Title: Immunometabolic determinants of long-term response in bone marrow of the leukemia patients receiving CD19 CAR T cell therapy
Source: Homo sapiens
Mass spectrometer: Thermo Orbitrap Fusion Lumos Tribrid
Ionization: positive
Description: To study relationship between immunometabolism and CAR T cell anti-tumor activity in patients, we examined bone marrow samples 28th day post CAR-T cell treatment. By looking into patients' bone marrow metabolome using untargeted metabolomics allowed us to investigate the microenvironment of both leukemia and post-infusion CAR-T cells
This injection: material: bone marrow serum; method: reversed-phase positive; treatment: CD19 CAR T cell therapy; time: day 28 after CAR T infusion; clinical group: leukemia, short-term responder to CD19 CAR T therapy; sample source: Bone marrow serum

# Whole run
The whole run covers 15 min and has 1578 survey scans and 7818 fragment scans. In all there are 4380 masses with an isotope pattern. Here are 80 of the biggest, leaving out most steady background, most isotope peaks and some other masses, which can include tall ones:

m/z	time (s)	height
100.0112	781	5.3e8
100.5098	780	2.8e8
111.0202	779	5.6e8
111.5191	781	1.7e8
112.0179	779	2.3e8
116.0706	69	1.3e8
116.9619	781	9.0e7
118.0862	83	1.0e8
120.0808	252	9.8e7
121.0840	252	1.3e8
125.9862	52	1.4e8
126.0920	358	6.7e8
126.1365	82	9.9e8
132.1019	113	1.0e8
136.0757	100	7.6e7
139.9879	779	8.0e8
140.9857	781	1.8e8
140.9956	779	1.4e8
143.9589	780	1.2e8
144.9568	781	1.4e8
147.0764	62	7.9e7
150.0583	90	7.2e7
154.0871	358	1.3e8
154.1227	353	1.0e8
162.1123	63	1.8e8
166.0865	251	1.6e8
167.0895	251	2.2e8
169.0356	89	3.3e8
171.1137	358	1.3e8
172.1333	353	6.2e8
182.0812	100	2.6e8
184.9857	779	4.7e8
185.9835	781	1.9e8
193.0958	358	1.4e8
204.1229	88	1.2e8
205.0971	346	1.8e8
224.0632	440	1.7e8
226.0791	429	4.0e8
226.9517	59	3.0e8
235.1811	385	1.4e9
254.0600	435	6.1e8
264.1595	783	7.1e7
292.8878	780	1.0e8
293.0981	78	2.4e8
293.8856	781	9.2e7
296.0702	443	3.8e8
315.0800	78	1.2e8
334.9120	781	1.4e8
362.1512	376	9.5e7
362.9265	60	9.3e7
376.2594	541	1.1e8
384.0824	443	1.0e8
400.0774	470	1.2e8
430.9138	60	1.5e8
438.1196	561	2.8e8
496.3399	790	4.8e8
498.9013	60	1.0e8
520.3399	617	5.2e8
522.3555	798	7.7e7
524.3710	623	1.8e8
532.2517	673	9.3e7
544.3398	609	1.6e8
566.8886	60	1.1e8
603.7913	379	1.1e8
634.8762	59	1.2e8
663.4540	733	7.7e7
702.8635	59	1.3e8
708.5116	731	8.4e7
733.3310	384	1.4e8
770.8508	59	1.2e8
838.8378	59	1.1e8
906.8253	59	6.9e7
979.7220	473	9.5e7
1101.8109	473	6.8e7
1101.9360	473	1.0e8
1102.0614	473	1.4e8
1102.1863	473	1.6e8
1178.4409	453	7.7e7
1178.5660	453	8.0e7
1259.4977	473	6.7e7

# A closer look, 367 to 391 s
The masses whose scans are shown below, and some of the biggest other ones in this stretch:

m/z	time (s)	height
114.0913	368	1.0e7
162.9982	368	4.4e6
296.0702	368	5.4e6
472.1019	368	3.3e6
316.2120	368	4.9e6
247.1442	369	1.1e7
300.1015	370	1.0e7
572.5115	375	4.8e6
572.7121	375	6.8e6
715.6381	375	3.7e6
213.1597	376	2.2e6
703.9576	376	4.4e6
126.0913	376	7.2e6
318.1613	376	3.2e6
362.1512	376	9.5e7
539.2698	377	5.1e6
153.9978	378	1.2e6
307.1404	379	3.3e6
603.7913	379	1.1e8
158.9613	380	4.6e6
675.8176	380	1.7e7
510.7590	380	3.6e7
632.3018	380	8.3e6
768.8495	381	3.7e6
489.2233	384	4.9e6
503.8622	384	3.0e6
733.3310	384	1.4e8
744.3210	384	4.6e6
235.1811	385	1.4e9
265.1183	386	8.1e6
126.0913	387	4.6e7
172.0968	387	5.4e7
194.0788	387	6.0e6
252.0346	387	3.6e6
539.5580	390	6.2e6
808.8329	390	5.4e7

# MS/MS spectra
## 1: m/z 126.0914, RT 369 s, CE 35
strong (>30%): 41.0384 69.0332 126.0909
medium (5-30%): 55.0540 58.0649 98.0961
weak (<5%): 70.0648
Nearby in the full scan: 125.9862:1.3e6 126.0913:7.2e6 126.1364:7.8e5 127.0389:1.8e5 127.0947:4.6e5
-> Level 3: related to the [M+H]+ ion of N-Vinyl-2-pyrrolidone, C=CN1CCCC1=O, with +CH2 (+14.0157 Da). Ion C7H12NO+, neutral C7H11NO. Reads as one more CH2 (methylated form or homolog).
Assigned peaks: 41.0384 = C3H5+; 55.0540 = C4H7+; 58.0649 = C3H8N+; 69.0332 = C4H5O+; 70.0648 = C4H8N+; 98.0961 = C6H12N+; 126.0909 = C7H12NO+ precursor

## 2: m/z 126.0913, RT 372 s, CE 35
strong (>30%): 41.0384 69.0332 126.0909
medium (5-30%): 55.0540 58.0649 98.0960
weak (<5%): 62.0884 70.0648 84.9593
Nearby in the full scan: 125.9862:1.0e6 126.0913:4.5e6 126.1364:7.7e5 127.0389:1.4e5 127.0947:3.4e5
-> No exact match. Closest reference: N-Vinyl-2-pyrrolidone, C=CN1CCCC1=O ([M+H]+ 112.0757), shifted by +14.0157 (+CH2). Formula C7H11NO, [M+H]+. Suggests one more CH2 (methylated form or homolog). The scaffold is a hypothesis.
Assigned peaks: 41.0384 = C3H5+; 55.0540 = C4H7+; 58.0649 = C3H8N+; 69.0332 = C4H5O+; 70.0648 = C4H8N+; 98.0960 = C6H12N+; 126.0909 = C7H12NO+ precursor

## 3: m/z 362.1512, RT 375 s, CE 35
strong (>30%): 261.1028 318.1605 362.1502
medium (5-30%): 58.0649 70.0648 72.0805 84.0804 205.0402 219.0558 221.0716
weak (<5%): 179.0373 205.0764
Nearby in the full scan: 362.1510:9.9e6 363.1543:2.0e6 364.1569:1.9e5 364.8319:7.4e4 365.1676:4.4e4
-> [M+H]+, C18H20FN3O4, CC1COc2c(N3CCN(C)CC3)c(F)cc3c(=O)c(C(=O)O)cn1c23, Levofloxacin [level 2].
Assigned peaks: 58.0649 = C3H8N+; 70.0648 = C4H8N+; 72.0805 = C4H10N+; 84.0804 = C5H10N+; 205.0402 = C10H6FN2O2+; 205.0764 = C11H10FN2O+; 219.0558 = C11H8FN2O2+; 221.0716 = C11H10FN2O2+; 261.1028 = C14H14FN2O2+; 318.1605 = C17H21FN3O2+; 362.1502 = C18H21FN3O4+ precursor

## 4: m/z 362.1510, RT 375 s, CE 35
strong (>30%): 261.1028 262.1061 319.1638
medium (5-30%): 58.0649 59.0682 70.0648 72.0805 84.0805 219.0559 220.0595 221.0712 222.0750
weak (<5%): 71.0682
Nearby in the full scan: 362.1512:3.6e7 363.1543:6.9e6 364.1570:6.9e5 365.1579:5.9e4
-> [M+H]+ of C18H20FN3O4: Levofloxacin, CC1COc2c(N3CCN(C)CC3)c(F)cc3c(=O)c(C(=O)O)cn1c23, or an isomer much like it. (p = 0.97). Class: Quinolines and derivatives.
Possible structures for C18H20FN3O4 [M+H]+ (probability): Levofloxacin, CC1COc2c(N3CCN(C)CC3)c(F)cc3c(=O)c(C(=O)O)cn1c23, p=0.36; CC1COc2c(N3CCN(C)CC3)c(F)cn3c(=O)c(C(=O)O)cc1c23, p=0.03; none of these, p=0.61
Assigned peaks: 58.0649 = C3H8N+; 70.0648 = C4H8N+; 72.0805 = C4H10N+; 84.0805 = C5H10N+; 219.0559 = C11H8FN2O2+; 220.0595 = C11H10NO4+; 221.0712 = C11H10FN2O2+; 222.0750 = C11H12NO4+; 261.1028 = C14H14FN2O2+; 262.1061 = C14H16NO4+

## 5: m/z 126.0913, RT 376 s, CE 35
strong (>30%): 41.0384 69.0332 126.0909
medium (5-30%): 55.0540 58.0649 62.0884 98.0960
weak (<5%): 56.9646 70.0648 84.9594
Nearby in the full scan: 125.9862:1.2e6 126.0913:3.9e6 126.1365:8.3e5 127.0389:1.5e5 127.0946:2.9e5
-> The ion is C7H12NO+. May be an in-source fragment. (p = 1.00).
Assigned peaks: 41.0384 = C3H5+; 55.0540 = C4H7+; 58.0649 = C3H8N+; 69.0332 = C4H5O+; 70.0648 = C4H8N+; 98.0960 = C6H12N+; 126.0909 = C7H12NO+ precursor

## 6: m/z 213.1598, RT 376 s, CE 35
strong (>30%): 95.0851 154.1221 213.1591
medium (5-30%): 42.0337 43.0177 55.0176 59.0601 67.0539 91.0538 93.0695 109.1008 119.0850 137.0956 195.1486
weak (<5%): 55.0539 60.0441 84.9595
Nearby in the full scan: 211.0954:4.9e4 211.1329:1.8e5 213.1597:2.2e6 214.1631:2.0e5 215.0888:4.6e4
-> The ion is C11H21N2O2+. (p = 0.99).
Assigned peaks: 42.0337 = C2H4N+; 43.0177 = C2H3O+; 55.0176 = C3H3O+; 55.0539 = C4H7+; 59.0601 = C2H7N2+; 60.0441 = C2H6NO+; 67.0539 = C5H7+; 91.0538 = C7H7+; 93.0695 = C7H9+; 95.0851 = C7H11+; 109.1008 = C8H13+; 119.0850 = C9H11+; 137.0956 = C9H13O+; 154.1221 = C9H16NO+; 195.1486 = C11H19N2O+; 213.1591 = C11H21N2O2+ precursor

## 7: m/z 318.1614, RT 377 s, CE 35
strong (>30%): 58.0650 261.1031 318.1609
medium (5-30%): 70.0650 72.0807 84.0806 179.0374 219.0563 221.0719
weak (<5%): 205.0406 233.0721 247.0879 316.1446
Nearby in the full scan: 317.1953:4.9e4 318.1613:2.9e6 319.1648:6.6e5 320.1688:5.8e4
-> Elutes with scan 3, which has this ion among its fragments, so it may be a piece formed before the scan. From this scan alone: The ion is C17H21FN3O2+. (p = 0.99). Class: Quinolines and derivatives. May be an in-source fragment.
Assigned peaks: 58.0650 = C3H8N+; 70.0650 = C4H8N+; 72.0807 = C4H10N+; 84.0806 = C5H10N+; 205.0406 = C10H6FN2O2+; 219.0563 = C11H8FN2O2+; 221.0719 = C11H10FN2O2+; 233.0721 = C12H10FN2O2+; 247.0879 = C13H12FN2O2+; 261.1031 = C14H14FN2O2+; 318.1609 = C17H21FN3O2+ precursor

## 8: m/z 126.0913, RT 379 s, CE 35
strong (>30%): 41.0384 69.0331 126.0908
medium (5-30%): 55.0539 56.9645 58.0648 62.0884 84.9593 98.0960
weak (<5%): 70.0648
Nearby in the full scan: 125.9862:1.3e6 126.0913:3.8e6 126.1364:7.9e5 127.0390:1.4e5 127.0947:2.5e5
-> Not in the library, but it fragments like N-Vinyl-2-pyrrolidone (C=CN1CCCC1=O) offset by +14.0157 = +CH2. So [M+H]+ of C7H11NO. Reads as one more CH2 (methylated form or homolog). The scaffold is a hypothesis.
Assigned peaks: 41.0384 = C3H5+; 55.0539 = C4H7+; 58.0648 = C3H8N+; 69.0331 = C4H5O+; 70.0648 = C4H8N+; 98.0960 = C6H12N+; 126.0908 = C7H12NO+ precursor

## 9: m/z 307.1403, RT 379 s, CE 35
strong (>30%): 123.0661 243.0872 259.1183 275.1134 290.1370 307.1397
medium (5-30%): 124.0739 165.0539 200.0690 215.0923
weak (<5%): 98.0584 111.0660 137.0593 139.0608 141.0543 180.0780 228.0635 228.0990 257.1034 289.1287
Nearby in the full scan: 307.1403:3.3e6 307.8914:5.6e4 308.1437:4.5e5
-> Ion C14H19N4O4+, likely [M+H]+ of C14H18N4O4; structure open. (p = 0.95). Class: Phenol ethers.
Assigned peaks: 111.0660 = C4H7N4+; 123.0661 = C5H7N4+; 124.0739 = C5H8N4+•; 137.0593 = C8H9O2+; 139.0608 = C5H7N4O+; 141.0543 = C7H9O3+; 165.0539 = C9H9O3+; 215.0923 = C11H11N4O+; 243.0872 = C12H11N4O2+; 257.1034 = C13H13N4O2+; 259.1183 = C13H15N4O2+; 275.1134 = C13H15N4O3+; 289.1287 = C14H17N4O3+; 290.1370 = C14H18N4O3+•; 307.1397 = C14H19N4O4+ precursor

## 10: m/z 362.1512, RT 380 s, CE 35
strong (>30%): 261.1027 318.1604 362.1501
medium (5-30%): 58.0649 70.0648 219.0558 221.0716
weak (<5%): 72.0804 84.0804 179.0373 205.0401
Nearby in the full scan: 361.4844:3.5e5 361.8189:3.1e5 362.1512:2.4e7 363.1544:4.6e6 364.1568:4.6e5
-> [M+H]+ of Levofloxacin (C18H20FN3O4); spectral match. CC1COc2c(N3CCN(C)CC3)c(F)cc3c(=O)c(C(=O)O)cn1c23 Stereochemistry is not determined.
Assigned peaks: 58.0649 = C3H8N+; 70.0648 = C4H8N+; 72.0804 = C4H10N+; 84.0804 = C5H10N+; 205.0401 = C10H6FN2O2+; 219.0558 = C11H8FN2O2+; 221.0716 = C11H10FN2O2+; 261.1027 = C14H14FN2O2+; 318.1604 = C17H21FN3O2+; 362.1501 = C18H21FN3O4+ precursor

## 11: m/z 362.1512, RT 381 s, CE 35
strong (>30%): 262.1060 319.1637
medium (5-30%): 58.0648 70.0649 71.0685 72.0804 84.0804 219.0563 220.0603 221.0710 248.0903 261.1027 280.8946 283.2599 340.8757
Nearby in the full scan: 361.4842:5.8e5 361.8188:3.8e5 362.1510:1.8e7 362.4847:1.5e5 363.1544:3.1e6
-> [M+H]+ of C18H20FN3O4: Levofloxacin, CC1COc2c(N3CCN(C)CC3)c(F)cc3c(=O)c(C(=O)O)cn1c23, or an isomer much like it. (p = 0.97). Class: Quinolines and derivatives.
Possible structures for C18H20FN3O4 [M+H]+ (probability): Levofloxacin, CC1COc2c(N3CCN(C)CC3)c(F)cc3c(=O)c(C(=O)O)cn1c23, p=0.36; CC1COc2c(N3CCN(C)CC3)c(F)cn3c(=O)c(C(=O)O)cc1c23, p=0.03; none of these, p=0.61
Assigned peaks: 58.0648 = C3H8N+; 70.0649 = C4H8N+; 72.0804 = C4H10N+; 84.0804 = C5H10N+; 219.0563 = C11H8FN2O2+; 220.0603 = C11H10NO4+; 221.0710 = C11H10FN2O2+; 248.0903 = C13H14NO4+; 261.1027 = C14H14FN2O2+; 262.1060 = C14H16NO4+

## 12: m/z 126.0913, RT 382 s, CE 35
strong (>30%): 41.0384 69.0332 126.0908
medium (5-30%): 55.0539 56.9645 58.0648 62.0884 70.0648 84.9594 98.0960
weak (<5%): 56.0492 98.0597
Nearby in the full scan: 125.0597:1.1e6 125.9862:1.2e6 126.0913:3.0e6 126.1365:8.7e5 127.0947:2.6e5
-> The ion is C7H12NO+. (p = 1.00).
Assigned peaks: 41.0384 = C3H5+; 55.0539 = C4H7+; 56.0492 = C3H6N+; 58.0648 = C3H8N+; 69.0332 = C4H5O+; 70.0648 = C4H8N+; 98.0597 = C5H8NO+; 98.0960 = C6H12N+; 126.0908 = C7H12NO+ precursor

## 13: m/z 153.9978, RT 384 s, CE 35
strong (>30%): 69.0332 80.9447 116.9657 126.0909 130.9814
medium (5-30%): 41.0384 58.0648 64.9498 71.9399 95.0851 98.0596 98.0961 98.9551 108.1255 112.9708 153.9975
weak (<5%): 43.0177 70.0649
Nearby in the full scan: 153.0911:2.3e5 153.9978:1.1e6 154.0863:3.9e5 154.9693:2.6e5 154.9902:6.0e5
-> Likely inorganic or metal-containing ion. (p = 0.80)

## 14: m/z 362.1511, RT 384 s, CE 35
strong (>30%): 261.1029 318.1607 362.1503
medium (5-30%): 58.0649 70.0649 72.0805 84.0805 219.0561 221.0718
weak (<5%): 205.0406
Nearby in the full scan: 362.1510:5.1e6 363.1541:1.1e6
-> Levofloxacin, C18H20FN3O4, [M+H]+, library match (level 2). SMILES CC1COc2c(N3CCN(C)CC3)c(F)cc3c(=O)c(C(=O)O)cn1c23 A positional isomer or stereoisomer could give the same spectrum.
Assigned peaks: 58.0649 = C3H8N+; 70.0649 = C4H8N+; 72.0805 = C4H10N+; 84.0805 = C5H10N+; 205.0406 = C10H6FN2O2+; 219.0561 = C11H8FN2O2+; 221.0718 = C11H10FN2O2+; 261.1029 = C14H14FN2O2+; 318.1607 = C17H21FN3O2+; 362.1503 = C18H21FN3O4+ precursor

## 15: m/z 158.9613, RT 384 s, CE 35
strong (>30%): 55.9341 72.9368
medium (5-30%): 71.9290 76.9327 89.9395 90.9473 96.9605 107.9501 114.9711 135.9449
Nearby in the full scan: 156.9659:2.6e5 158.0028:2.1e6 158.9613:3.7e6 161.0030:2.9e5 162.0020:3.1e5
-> Likely salt cluster ion. (p = 0.80)

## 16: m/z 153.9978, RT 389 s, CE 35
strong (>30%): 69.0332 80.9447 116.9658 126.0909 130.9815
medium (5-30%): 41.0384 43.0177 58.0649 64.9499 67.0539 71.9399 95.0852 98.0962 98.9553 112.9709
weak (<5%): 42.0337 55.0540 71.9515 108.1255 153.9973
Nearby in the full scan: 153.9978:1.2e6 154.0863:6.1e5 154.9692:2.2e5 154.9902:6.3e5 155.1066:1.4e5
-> Likely inorganic or metal-containing ion. This scan alone may not settle the call. (p = 0.78)

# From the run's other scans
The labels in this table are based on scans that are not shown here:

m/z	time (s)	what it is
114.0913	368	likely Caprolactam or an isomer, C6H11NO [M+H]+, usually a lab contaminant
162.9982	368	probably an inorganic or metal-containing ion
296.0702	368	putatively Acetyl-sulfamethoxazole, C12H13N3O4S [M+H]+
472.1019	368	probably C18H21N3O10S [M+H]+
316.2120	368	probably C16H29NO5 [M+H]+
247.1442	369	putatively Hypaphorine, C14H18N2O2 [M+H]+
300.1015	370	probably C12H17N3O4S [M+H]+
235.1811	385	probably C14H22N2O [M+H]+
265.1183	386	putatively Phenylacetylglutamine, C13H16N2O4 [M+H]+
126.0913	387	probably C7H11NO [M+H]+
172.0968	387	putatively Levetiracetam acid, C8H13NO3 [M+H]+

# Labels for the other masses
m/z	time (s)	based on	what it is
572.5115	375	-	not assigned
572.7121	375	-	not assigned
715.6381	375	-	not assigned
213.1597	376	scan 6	C11H21N2O2+
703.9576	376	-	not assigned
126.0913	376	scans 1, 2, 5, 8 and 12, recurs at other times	probably C7H11NO [M+H]+ (perhaps background, or a peak's tail)
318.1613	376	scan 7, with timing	C17H21FN3O2+, probably an in-source fragment of the molecule that gives 362.1512 (putatively Levofloxacin)
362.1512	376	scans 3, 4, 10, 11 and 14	putatively Levofloxacin, C18H20FN3O4 [M+H]+
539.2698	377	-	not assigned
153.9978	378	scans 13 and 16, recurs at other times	probably an inorganic or metal-containing ion (perhaps background, or a peak's tail)
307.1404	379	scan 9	probably C14H18N4O4 [M+H]+
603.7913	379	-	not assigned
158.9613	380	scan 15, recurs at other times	probably a salt cluster ion (perhaps background, or a peak's tail)
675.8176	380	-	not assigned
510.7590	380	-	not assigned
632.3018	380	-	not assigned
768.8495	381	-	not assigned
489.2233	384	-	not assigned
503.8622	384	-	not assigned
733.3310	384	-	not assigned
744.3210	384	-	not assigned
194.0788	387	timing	probably [M+Na]+ of the molecule that gives 172.0968 (putatively Levetiracetam acid)
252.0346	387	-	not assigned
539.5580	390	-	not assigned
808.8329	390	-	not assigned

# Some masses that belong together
- At 376 s, 2 masses probably come from one molecule, putatively Levofloxacin (C18H20FN3O4): 362.1512 [M+H]+ and 318.1613 fragment.
- At 387 s, 2 masses probably come from one molecule, putatively Levetiracetam acid (C8H13NO3): 172.0968 [M+H]+ and 194.0788 [M+Na]+.